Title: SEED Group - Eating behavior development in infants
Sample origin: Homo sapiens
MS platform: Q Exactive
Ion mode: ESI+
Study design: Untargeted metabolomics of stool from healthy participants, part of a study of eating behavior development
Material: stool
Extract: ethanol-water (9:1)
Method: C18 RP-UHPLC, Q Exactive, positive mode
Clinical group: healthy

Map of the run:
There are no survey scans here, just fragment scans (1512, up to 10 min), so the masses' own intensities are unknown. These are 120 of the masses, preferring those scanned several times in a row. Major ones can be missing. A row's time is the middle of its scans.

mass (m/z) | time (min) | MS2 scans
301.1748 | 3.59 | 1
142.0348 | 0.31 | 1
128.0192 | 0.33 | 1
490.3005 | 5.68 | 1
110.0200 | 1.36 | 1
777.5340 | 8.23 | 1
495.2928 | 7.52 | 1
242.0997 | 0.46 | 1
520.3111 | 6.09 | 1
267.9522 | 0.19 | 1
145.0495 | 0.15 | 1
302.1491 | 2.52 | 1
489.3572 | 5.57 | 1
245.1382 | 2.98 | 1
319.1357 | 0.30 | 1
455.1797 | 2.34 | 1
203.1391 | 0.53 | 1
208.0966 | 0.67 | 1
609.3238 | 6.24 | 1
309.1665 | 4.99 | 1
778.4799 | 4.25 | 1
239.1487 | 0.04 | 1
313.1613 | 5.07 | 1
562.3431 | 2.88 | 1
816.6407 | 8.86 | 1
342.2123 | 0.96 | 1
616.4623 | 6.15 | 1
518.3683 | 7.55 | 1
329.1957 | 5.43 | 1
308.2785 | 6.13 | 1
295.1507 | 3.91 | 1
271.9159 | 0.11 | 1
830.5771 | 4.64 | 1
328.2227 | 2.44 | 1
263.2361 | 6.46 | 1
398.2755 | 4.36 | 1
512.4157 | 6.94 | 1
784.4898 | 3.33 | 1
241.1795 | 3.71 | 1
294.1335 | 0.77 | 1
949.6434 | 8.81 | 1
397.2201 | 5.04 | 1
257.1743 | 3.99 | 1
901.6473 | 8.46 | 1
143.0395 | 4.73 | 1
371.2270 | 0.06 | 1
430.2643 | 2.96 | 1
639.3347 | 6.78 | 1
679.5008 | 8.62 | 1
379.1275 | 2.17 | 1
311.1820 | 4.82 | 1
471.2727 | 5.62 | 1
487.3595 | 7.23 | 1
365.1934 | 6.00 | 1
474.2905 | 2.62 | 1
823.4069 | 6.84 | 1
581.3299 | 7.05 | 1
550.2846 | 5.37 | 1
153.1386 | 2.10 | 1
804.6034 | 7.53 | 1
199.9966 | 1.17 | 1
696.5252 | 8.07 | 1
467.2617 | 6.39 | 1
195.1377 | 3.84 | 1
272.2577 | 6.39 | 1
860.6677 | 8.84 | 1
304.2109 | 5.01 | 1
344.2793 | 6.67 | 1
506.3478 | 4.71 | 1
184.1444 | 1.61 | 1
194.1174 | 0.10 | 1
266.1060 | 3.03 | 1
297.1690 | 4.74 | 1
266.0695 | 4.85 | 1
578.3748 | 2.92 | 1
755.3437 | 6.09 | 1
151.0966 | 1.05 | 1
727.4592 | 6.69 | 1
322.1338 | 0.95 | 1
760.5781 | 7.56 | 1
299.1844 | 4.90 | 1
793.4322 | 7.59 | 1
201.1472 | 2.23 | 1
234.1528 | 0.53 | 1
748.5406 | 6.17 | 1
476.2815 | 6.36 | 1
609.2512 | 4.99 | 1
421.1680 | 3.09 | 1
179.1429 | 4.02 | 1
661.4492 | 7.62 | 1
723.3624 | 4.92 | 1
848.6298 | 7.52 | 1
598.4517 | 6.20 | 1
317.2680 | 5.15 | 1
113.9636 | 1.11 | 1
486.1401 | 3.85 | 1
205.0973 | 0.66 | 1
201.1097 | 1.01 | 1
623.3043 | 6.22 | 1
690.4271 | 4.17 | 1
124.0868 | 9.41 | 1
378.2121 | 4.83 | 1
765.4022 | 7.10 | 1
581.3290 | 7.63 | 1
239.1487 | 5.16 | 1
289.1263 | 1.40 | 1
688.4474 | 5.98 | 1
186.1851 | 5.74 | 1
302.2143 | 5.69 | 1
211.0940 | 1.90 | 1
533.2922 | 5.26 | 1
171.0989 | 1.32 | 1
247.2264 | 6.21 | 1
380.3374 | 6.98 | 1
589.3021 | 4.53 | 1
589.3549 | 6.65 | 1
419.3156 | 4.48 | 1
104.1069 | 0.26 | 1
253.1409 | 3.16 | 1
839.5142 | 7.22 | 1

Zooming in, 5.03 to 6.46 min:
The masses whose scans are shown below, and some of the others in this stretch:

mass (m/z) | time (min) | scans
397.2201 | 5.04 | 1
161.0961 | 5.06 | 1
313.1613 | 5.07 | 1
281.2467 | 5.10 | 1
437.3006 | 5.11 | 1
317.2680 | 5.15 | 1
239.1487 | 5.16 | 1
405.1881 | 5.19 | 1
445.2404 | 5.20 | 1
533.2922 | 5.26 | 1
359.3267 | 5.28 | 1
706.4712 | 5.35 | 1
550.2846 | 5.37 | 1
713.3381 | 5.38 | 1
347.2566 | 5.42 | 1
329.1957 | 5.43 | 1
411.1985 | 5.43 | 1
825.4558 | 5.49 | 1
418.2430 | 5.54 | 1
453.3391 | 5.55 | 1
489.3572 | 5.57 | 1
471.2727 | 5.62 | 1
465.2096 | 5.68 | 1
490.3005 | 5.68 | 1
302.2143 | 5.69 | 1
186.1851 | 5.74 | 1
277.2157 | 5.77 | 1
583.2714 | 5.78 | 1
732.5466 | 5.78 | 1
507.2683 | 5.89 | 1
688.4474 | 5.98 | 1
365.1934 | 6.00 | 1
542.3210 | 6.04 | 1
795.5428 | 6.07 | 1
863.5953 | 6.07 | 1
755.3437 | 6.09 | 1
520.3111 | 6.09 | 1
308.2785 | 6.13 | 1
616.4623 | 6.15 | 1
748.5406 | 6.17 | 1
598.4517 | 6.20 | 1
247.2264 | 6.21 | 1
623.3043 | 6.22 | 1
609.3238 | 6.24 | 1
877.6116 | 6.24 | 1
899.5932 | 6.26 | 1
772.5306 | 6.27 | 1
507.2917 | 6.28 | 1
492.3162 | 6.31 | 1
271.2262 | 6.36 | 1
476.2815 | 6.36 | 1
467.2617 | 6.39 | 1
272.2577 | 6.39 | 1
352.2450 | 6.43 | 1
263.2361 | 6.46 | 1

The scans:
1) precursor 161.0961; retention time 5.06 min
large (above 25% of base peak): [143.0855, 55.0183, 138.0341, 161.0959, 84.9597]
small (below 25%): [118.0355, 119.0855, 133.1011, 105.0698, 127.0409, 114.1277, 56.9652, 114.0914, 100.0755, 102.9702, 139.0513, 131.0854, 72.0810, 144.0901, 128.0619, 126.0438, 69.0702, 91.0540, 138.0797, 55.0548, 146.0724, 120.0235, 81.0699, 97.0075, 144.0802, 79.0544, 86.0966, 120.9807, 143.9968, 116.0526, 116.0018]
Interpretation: Composition C11H13O+; not identified further. Estimated probability 0.98.
Fragment ions: 161.0959 = C11H13O+ (precursor) | 143.0855 = C11H11+ (H2O lost) | 131.0854 = C10H11+ (CH2O lost) | 119.0855 = C9H11+ (C2H2O lost) | 105.0698 = C8H9+ (C3H4O lost) | 91.0540 = C7H7+ (C4H6O lost) | 69.0702 = C5H9+ (C6H4O lost) | 55.0548 = C4H7+ | 55.0183 = C3H3O+
Possible structures for C11H12O [M+H]+ (probability): 15% C=C1C=CC(=O)CC=CC=CC1 | 85% none of these

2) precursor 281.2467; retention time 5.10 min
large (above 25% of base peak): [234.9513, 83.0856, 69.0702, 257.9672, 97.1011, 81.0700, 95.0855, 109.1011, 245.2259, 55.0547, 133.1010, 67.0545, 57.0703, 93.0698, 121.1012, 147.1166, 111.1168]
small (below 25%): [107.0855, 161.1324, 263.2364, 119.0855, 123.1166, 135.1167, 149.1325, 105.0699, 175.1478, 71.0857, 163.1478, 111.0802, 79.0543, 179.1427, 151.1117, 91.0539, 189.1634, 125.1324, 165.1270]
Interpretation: Composition C18H33O2+; not identified further. Estimated probability 1.00.
Fragment ions: 263.2364 = C18H31O+ (H2O lost) | 245.2259 = C18H29+ (2 H2O lost) | 179.1427 = C12H19O+ | 165.1270 = C11H17O+ | 163.1478 = C12H19+ | 151.1117 = C10H15O+ | 149.1325 = C11H17+ | 147.1166 = C11H15+ | 135.1167 = C10H15+ | 125.1324 = C9H17+ | 123.1166 = C9H15+ | 121.1012 = C9H13+ | 119.0855 = C9H11+ | 111.1168 = C8H15+ | 111.0802 = C7H11O+ | 109.1011 = C8H13+ | 107.0855 = C8H11+ | 105.0699 = C8H9+ | 97.1011 = C7H13+ | 95.0855 = C7H11+ | 93.0698 = C7H9+ | 91.0539 = C7H7+ | 83.0856 = C6H11+ | 81.0700 = C6H9+ | 79.0543 = C6H7+ | 71.0857 = C5H11+ | 69.0702 = C5H9+ | 67.0545 = C5H7+ | 57.0703 = C4H9+ | 55.0547 = C4H7+

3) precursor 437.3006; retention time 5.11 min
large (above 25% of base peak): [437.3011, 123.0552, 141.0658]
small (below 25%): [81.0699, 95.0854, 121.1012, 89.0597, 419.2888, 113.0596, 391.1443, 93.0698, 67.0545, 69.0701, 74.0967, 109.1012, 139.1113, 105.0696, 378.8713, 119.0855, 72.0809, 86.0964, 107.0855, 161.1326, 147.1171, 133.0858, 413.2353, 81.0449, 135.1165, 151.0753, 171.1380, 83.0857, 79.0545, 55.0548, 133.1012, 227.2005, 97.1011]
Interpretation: C24H41N2O5+; most likely C24H40N2O5 as [M+H]+. No structure assigned. Estimated probability 0.72.
Fragment ions: 437.3011 = C24H41N2O5+ (precursor) | 419.2888 = C24H39N2O4+ (H2O lost) | 227.2005 = C14H27O2+ | 171.1380 = C10H19O2+ | 161.1326 = C12H17+ | 151.0753 = C9H11O2+ | 147.1171 = C11H15+ | 141.0658 = C6H9N2O2+ | 139.1113 = C9H15O+ | 135.1165 = C10H15+ | 123.0552 = C6H7N2O+ | 121.1012 = C9H13+ | 119.0855 = C9H11+ | 113.0596 = C6H9O2+ | 109.1012 = C8H13+ | 107.0855 = C8H11+ | 105.0696 = C8H9+ | 97.1011 = C7H13+ | 95.0854 = C7H11+ | 93.0698 = C7H9+ | 86.0964 = C5H12N+ | 83.0857 = C6H11+ | 81.0699 = C6H9+ | 81.0449 = C4H5N2+ | 79.0545 = C6H7+ | 74.0967 = C4H12N+ | 72.0809 = C4H10N+ | 69.0701 = C5H9+ | 67.0545 = C5H7+ | 55.0548 = C4H7+

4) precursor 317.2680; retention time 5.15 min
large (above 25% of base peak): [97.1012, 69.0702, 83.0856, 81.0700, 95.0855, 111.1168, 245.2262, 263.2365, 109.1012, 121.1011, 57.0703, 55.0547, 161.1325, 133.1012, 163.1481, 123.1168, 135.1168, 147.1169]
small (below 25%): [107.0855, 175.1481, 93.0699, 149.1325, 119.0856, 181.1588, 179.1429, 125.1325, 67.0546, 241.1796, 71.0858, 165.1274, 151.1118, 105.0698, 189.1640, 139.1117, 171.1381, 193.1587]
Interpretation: Likely 9,10-Dihydroxystearic acid, CCCCCCCCC(O)C(O)CCCCCCCC(=O)O or a close isomer (C18H36O4, [M+H]+). Estimated probability 0.84.
Fragment ions: 263.2365 = C18H31O+ (3 H2O lost) | 245.2262 = C18H29+ | 171.1381 = C10H19O2+ | 165.1274 = C11H17O+ | 163.1481 = C12H19+ | 161.1325 = C12H17+ | 151.1118 = C10H15O+ | 149.1325 = C11H17+ | 147.1169 = C11H15+ | 139.1117 = C9H15O+ | 135.1168 = C10H15+ | 125.1325 = C9H17+ | 123.1168 = C9H15+ | 121.1011 = C9H13+ | 119.0856 = C9H11+ | 111.1168 = C8H15+ | 109.1012 = C8H13+ | 107.0855 = C8H11+ | 105.0698 = C8H9+ | 97.1012 = C7H13+ | 95.0855 = C7H11+ | 93.0699 = C7H9+ | 83.0856 = C6H11+ | 81.0700 = C6H9+ | 71.0858 = C5H11+ | 69.0702 = C5H9+ | 67.0546 = C5H7+ | 57.0703 = C4H9+ | 55.0547 = C4H7+

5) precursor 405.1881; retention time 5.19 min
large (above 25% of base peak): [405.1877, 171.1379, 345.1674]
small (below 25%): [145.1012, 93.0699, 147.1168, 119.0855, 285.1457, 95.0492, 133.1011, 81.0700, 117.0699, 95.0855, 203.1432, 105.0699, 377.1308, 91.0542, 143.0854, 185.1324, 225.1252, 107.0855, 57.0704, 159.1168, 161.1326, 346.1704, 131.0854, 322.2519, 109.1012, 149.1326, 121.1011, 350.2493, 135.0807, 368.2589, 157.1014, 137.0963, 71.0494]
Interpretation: C20H30NaO7+; most likely C20H30O7 as [M+Na]+. No structure assigned. Estimated probability 0.98.
Fragment ions: 405.1877 = C20H30NaO7+ (precursor) | 345.1674 = C18H26NaO5+ (C2H4O2 lost) | 285.1457 = C16H22NaO3+ | 225.1252 = C14H18NaO+ | 203.1432 = C14H19O+ | 185.1324 = C14H17+ | 171.1379 = C10H19O2+ | 161.1326 = C12H17+ | 159.1168 = C12H15+ | 157.1014 = C12H13+ | 149.1326 = C11H17+ | 147.1168 = C11H15+ | 145.1012 = C11H13+ | 143.0854 = C11H11+ | 137.0963 = C9H13O+ | 135.0807 = C9H11O+ | 131.0854 = C10H11+ | 121.1011 = C9H13+ | 119.0855 = C9H11+ | 117.0699 = C9H9+ | 109.1012 = C8H13+ | 107.0855 = C8H11+ | 105.0699 = C8H9+ | 95.0855 = C7H11+ | 95.0492 = C6H7O+ | 93.0699 = C7H9+ | 91.0542 = C7H7+ | 81.0700 = C6H9+ | 71.0494 = C4H7O+ | 57.0704 = C4H9+
Possible structures for C20H30O7 [M+Na]+ (probability): 10% C=CCCCC(OC(C)=O)C1OCC(C(=C)C)C(OC(C)=O)C1OC(C)=O | 90% none of these

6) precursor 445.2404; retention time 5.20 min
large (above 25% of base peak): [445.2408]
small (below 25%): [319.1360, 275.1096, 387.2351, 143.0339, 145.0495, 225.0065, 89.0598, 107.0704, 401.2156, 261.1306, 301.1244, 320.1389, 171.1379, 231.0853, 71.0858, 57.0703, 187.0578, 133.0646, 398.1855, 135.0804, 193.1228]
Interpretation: C20H38NaO9+; most likely C20H38O9 as [M+Na]+. No structure assigned. Estimated probability 0.99.
Fragment ions: 445.2408 = C20H38NaO9+ (precursor) | 387.2351 = C18H36NaO7+ (C2H2O2 lost) | 319.1360 = C12H24NaO8+ | 301.1244 = C12H22NaO7+ | 275.1096 = C10H20NaO7+ | 261.1306 = C10H22NaO6+ | 171.1379 = C10H19O2+ | 145.0495 = C6H9O4+ | 143.0339 = C6H7O4+ | 107.0704 = C4H11O3+ | 89.0598 = C4H9O2+
Possible structures for C20H38O9 [M+Na]+ (probability): 49% CCCCCCCC(=O)OCCOCCOCCOCCOCCOCC(=O)O | 22% CCCCC(CC)C(=O)OCCOCCOCCOCCOCCOCC(=O)O | 29% none of these

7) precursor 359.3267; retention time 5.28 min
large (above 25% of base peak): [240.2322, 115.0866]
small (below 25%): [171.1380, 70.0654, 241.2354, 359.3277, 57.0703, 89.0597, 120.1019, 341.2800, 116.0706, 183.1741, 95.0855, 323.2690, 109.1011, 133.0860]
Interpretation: Best ion formula, uncertain: C20H43N2O3+. Estimated probability 0.73.
Fragment ions: 359.3277 = C20H43N2O3+ (precursor) | 240.2322 = C15H30NO+ | 171.1380 = C10H19O2+ | 115.0866 = C5H11N2O+ | 70.0654 = C4H8N+ | 57.0703 = C4H9+

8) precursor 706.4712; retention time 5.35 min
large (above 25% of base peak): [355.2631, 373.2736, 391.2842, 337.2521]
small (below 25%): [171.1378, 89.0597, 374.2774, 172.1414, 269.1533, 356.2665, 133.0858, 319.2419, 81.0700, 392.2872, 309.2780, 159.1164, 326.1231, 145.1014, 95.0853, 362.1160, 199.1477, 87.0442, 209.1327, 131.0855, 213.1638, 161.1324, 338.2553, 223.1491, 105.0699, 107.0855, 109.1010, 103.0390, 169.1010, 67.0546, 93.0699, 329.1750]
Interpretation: Fragments with one fitting formula: 159.1164 C12H15+, 145.1014 C11H13+, 89.0597 C4H9O2+, 81.0700 C6H9+. Formula: undetermined. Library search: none.

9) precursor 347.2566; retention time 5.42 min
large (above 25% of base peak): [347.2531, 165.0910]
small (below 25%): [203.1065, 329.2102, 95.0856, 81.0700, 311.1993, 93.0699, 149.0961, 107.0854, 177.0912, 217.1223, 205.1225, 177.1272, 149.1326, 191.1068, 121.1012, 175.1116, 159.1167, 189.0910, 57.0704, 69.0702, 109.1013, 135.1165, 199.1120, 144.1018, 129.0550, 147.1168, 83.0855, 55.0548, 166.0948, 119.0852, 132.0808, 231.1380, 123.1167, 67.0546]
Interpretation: Fragments with one fitting formula: 159.1167 C12H15+, 149.1326 C11H17+, 149.0961 C10H13O+, 147.1168 C11H15+, 144.1018 C7H14NO2+, 135.1165 C10H15+, 132.0808 C9H10N+, 129.0550 C6H9O3+, 123.1167 C9H15+, 121.1012 C9H13+, 119.0852 C9H11+, 109.1013 C8H13+, 107.0854 C8H11+, 95.0856 C7H11+, 93.0699 C7H9+, 83.0855 C6H11+, 81.0700 C6H9+, 69.0702 C5H9+, 67.0546 C5H7+, 57.0704 C4H9+, 55.0548 C4H7+. Candidate ion formulas, none certain: C22H35O3+ 0.32. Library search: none. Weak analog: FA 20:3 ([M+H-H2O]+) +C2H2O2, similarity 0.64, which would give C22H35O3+.

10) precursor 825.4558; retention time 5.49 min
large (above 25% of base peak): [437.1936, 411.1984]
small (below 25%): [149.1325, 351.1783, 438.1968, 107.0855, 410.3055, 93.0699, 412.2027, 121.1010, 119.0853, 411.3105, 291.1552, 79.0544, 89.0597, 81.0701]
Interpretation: Fragments with one fitting formula: 149.1325 C11H17+, 107.0855 C8H11+. Formula: undetermined. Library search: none.

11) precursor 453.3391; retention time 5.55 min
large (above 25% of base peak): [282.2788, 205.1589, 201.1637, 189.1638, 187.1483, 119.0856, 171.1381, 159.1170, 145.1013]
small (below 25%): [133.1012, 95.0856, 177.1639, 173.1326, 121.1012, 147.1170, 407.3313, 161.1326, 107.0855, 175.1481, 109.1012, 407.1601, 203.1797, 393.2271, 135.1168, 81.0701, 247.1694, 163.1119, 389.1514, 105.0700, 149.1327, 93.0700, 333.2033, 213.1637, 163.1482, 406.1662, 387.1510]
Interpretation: Composition C30H45O3+; not identified further. Estimated probability 1.00.
Fragment ions: 407.3313 = C29H43O+ (CH2O2 lost) | 247.1694 = C16H23O2+ | 213.1637 = C16H21+ | 205.1589 = C14H21O+ | 203.1797 = C15H23+ | 201.1637 = C15H21+ | 189.1638 = C14H21+ | 187.1483 = C14H19+ | 177.1639 = C13H21+ | 175.1481 = C13H19+ | 173.1326 = C13H17+ | 171.1381 = C10H19O2+ | 163.1482 = C12H19+ | 163.1119 = C11H15O+ | 161.1326 = C12H17+ | 159.1170 = C12H15+ | 149.1327 = C11H17+ | 147.1170 = C11H15+ | 145.1013 = C11H13+ | 135.1168 = C10H15+ | 121.1012 = C9H13+ | 119.0856 = C9H11+ | 109.1012 = C8H13+ | 107.0855 = C8H11+ | 105.0700 = C8H9+ | 95.0856 = C7H11+ | 93.0700 = C7H9+ | 81.0701 = C6H9+

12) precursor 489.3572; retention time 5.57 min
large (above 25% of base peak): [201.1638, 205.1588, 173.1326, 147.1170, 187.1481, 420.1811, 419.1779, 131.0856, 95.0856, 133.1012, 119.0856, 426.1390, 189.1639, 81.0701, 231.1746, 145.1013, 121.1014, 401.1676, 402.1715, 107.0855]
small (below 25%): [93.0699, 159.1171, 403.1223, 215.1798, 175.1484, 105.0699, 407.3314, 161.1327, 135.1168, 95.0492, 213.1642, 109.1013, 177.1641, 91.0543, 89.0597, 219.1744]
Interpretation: C30H49O5+; most likely C30H48O5 as [M+H]+. No structure assigned. Estimated probability 0.93. Likely class: Prenol lipids.
Fragment ions: 407.3314 = C29H43O+ | 231.1746 = C16H23O+ | 219.1744 = C15H23O+ | 215.1798 = C16H23+ | 213.1642 = C16H21+ | 205.1588 = C14H21O+ | 201.1638 = C15H21+ | 189.1639 = C14H21+ | 187.1481 = C14H19+ | 177.1641 = C13H21+ | 175.1484 = C13H19+ | 173.1326 = C13H17+ | 161.1327 = C12H17+ | 159.1171 = C12H15+ | 147.1170 = C11H15+ | 145.1013 = C11H13+ | 135.1168 = C10H15+ | 131.0856 = C10H11+ | 121.1014 = C9H13+ | 119.0856 = C9H11+ | 109.1013 = C8H13+ | 107.0855 = C8H11+ | 105.0699 = C8H9+ | 95.0856 = C7H11+ | 95.0492 = C6H7O+ | 93.0699 = C7H9+ | 91.0543 = C7H7+ | 81.0701 = C6H9+
Possible structures for C30H48O5 [M+H]+ (probability): 11% euscaphic acid, CC1CCC2(C(=O)O)CCC3(C)C(=CCC4C5(C)CC(O)C(O)C(C)(C)C5CCC43C)C2C1(C)O | 9% Asiatic Acid, CC1CCC2(C(=O)O)CCC3(C)C(=CCC4C5(C)CC(O)C(O)C(C)(CO)C5CCC43C)C2C1C | 5% CC1CC(C(=O)O)C2CCC3(C)C(=CCC4C5(C)CC(O)C(O)C(C)(CO)C5CCC43C)C2C1C | 3% CC1CCC2(C(=O)O)CCC3(C)C(=CCC4C5(C)CCC(O)(O)C(C)(CO)C5CCC43C)C2C1C | 3% arjunic acid, CC1(C)CCC2(C(=O)O)CCC3(C)C(=CCC4C5(C)CC(O)C(O)C(C)(C)C5CCC43C)C2C1O | 69% none of these

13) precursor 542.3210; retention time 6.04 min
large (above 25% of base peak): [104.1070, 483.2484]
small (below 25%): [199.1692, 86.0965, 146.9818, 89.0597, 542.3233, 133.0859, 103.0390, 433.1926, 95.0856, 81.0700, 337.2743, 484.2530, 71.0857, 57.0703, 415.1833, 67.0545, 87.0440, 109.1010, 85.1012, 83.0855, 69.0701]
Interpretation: C26H50NNaO7P+; most likely C26H50NO7P as [M+Na]+. No structure assigned. Estimated probability 0.94.
Fragment ions: 542.3233 = C26H50NNaO7P+ (precursor) | 483.2484 = C23H41NaO7P+ (C3H9N lost) | 199.1692 = C12H23O2+ | 146.9818 = C2H5NaO4P+ | 104.1070 = C5H14NO+ | 103.0390 = C4H7O3+ | 86.0965 = C5H12N+

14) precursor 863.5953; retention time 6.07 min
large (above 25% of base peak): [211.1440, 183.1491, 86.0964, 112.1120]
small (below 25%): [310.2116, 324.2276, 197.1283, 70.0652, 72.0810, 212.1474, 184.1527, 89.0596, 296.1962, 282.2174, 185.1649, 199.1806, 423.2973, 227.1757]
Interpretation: Fragments with one fitting formula: 112.1120 C7H14N+, 86.0964 C5H12N+, 72.0810 C4H10N+, 70.0652 C4H8N+. Commonly read as 86.0964 (leucine or isoleucine immonium), though other structures fit. Formula: undetermined. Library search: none.

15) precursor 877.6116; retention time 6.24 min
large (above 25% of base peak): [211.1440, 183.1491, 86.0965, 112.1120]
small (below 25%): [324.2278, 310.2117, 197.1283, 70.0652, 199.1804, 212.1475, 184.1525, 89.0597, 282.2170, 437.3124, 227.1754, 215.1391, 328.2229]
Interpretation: Fragments with one fitting formula: 112.1120 C7H14N+, 86.0965 C5H12N+, 70.0652 C4H8N+. Commonly read as 86.0965 (leucine or isoleucine immonium), though other structures fit. Formula: undetermined. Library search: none.

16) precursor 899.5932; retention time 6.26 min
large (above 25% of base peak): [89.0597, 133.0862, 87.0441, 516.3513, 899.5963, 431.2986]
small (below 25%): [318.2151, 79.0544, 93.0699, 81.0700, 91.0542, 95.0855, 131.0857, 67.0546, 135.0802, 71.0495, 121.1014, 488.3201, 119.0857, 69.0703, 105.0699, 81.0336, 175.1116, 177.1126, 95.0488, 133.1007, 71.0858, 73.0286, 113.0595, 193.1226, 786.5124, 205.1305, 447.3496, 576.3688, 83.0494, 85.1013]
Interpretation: Fragments with one fitting formula: 131.0857 C10H11+, 121.1014 C9H13+, 119.0857 C9H11+, 105.0699 C8H9+, 95.0855 C7H11+, 93.0699 C7H9+, 91.0542 C7H7+, 89.0597 C4H9O2+, 87.0441 C4H7O2+, 85.1013 C6H13+, 83.0494 C5H7O+, 81.0700 C6H9+, 81.0336 C5H5O+, 79.0544 C6H7+, 73.0286 C3H5O2+, 71.0858 C5H11+, 71.0495 C4H7O+, 69.0703 C5H9+, 67.0546 C5H7+. Commonly read as 91.0542 (benzyl or tropylium), 89.0597 (polyethylene glycol unit), though other structures fit. Formula: undetermined. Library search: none.

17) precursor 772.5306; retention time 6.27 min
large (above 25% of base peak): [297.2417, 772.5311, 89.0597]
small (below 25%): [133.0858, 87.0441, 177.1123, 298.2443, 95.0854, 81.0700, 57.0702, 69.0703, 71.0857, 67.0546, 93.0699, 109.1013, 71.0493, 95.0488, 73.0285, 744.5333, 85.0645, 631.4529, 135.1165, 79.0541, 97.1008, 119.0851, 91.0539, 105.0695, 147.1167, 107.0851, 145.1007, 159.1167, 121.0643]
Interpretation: C39H71N7NaO7+; most likely C39H71N7O7 as [M+Na]+. No structure assigned. Another ion of the same compound would help confirm this. Estimated probability 0.79.
Fragment ions: 772.5311 = C39H71N7NaO7+ (precursor) | 297.2417 = C18H33O3+ | 95.0854 = C7H11+ | 87.0441 = C4H7O2+ | 81.0700 = C6H9+ | 69.0703 = C5H9+ | 57.0702 = C4H9+

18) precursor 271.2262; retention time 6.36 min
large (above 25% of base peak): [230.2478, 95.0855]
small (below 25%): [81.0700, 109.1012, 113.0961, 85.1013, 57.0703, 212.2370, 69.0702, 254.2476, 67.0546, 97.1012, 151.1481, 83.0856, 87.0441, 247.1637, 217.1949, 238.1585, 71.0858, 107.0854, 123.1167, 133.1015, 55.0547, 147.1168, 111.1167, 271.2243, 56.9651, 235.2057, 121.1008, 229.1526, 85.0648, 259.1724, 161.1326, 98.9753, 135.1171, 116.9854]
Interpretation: Composition C16H31O3+; not identified further. Estimated probability 0.98.
Fragment ions: 271.2243 = C16H31O3+ (precursor) | 235.2057 = C16H27O+ (2 H2O lost) | 217.1949 = C16H25+ (3 H2O lost) | 151.1481 = C11H19+ | 147.1168 = C11H15+ | 123.1167 = C9H15+ | 121.1008 = C9H13+ | 113.0961 = C7H13O+ | 111.1167 = C8H15+ | 109.1012 = C8H13+ | 107.0854 = C8H11+ | 97.1012 = C7H13+ | 95.0855 = C7H11+ | 87.0441 = C4H7O2+ | 85.1013 = C6H13+ | 85.0648 = C5H9O+ | 83.0856 = C6H11+ | 81.0700 = C6H9+ | 71.0858 = C5H11+ | 69.0702 = C5H9+ | 67.0546 = C5H7+ | 57.0703 = C4H9+ | 55.0547 = C4H7+

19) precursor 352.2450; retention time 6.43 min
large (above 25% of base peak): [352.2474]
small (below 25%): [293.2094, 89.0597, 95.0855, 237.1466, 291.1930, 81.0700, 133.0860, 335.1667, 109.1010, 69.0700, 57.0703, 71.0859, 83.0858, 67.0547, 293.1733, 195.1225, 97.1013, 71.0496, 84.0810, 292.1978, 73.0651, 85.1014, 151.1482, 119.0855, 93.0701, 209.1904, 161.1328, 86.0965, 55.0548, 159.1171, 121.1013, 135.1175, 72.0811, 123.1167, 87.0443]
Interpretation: Tentatively 3-hydroxyhexadecanoyl glycine, CCCCCCCCCCCCCC(O)CC(=O)NCC(=O)O or a related isomer (C18H35NO4, [M+Na]+). Another ion of the same compound would help confirm this. Estimated probability 0.54.
Fragment ions: 352.2474 = C18H35NNaO4+ (precursor) | 293.2094 = C16H30NaO3+ (C2H5NO lost) | 293.1733 = C15H26NaO4+ (C3H9N lost) | 291.1930 = C16H28NaO3+ (C2H7NO lost) | 237.1466 = C12H22NaO3+ | 209.1904 = C14H25O+ | 161.1328 = C12H17+ | 159.1171 = C12H15+ | 151.1482 = C11H19+ | 135.1175 = C10H15+ | 123.1167 = C9H15+ | 121.1013 = C9H13+ | 119.0855 = C9H11+ | 109.1010 = C8H13+ | 97.1013 = C7H13+ | 95.0855 = C7H11+ | 93.0701 = C7H9+ | 87.0443 = C4H7O2+ | 86.0965 = C5H12N+ | 85.1014 = C6H13+ | 84.0810 = C5H10N+ | 83.0858 = C6H11+ | 81.0700 = C6H9+ | 73.0651 = C4H9O+ | 72.0811 = C4H10N+ | 71.0859 = C5H11+ | 71.0496 = C4H7O+ | 69.0700 = C5H9+ | 67.0547 = C5H7+ | 57.0703 = C4H9+ | 55.0548 = C4H7+

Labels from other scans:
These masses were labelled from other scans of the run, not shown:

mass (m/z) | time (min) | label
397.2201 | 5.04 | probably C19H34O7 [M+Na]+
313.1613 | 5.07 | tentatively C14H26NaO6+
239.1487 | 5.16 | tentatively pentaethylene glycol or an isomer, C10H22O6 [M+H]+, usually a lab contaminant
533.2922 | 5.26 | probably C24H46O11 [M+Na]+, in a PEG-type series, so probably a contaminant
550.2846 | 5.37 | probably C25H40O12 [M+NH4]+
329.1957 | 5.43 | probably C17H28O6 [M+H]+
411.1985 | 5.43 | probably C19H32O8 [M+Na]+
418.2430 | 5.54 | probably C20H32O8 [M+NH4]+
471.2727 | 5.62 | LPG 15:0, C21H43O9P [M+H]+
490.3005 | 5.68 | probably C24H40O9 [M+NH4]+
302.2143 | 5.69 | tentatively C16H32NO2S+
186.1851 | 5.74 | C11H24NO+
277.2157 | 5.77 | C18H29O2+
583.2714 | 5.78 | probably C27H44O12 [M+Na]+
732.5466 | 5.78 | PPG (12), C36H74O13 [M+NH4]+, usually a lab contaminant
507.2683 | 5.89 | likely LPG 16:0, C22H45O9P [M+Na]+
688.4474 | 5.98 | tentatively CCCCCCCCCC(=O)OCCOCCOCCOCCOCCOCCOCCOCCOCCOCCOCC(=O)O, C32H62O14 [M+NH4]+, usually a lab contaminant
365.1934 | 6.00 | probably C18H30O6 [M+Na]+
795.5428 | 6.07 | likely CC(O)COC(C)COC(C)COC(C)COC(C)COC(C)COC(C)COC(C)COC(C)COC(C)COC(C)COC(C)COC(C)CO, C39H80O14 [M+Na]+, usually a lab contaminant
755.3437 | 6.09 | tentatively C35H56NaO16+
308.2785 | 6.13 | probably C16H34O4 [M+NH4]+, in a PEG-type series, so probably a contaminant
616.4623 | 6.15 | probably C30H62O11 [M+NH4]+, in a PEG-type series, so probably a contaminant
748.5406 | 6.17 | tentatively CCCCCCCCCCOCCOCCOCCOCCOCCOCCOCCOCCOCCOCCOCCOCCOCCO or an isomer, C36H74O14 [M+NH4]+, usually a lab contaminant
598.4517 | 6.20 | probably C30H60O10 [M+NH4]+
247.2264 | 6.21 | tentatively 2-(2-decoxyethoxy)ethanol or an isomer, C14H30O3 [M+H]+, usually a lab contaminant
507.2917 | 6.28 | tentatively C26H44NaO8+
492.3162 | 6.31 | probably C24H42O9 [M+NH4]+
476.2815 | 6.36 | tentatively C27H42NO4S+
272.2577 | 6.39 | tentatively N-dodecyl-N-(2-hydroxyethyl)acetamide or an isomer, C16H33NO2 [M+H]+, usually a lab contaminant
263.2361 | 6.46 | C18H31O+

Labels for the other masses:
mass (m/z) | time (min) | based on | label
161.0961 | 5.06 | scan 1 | C11H13O+
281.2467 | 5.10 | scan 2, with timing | probably [M+H-2H2O]+ of the molecule that gives 317.2680 (likely 9,10-Dihydroxystearic acid or an isomer)
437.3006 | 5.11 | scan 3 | probably C24H40N2O5 [M+H]+
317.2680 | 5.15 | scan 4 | likely 9,10-Dihydroxystearic acid or an isomer, C18H36O4 [M+H]+
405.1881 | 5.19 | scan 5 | probably C20H30O7 [M+Na]+
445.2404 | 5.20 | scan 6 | probably C20H38O9 [M+Na]+, in a PEG-type series, so probably a contaminant
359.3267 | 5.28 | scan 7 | tentatively C20H43N2O3+
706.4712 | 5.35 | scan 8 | no label
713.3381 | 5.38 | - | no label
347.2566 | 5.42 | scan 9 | no label
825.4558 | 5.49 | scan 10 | no label
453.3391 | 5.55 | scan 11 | C30H45O3+
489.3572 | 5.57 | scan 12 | probably C30H48O5 [M+H]+
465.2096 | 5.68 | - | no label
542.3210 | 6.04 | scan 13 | probably C26H50NO7P [M+Na]+
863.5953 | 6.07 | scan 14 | no label
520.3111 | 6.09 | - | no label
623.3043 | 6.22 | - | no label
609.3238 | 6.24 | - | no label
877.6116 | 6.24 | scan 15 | no label
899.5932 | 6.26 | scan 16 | no label
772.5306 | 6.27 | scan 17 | probably C39H71N7O7 [M+Na]+
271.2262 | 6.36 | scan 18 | C16H31O3+
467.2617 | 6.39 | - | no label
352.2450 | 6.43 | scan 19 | tentatively 3-hydroxyhexadecanoyl glycine or an isomer, C18H35NO4 [M+Na]+

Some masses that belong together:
- At 5.15 min, 2 masses probably come from one molecule, likely 9,10-Dihydroxystearic acid or an isomer (C18H36O4): 317.2680 [M+H]+ and 281.2467 [M+H-2H2O]+.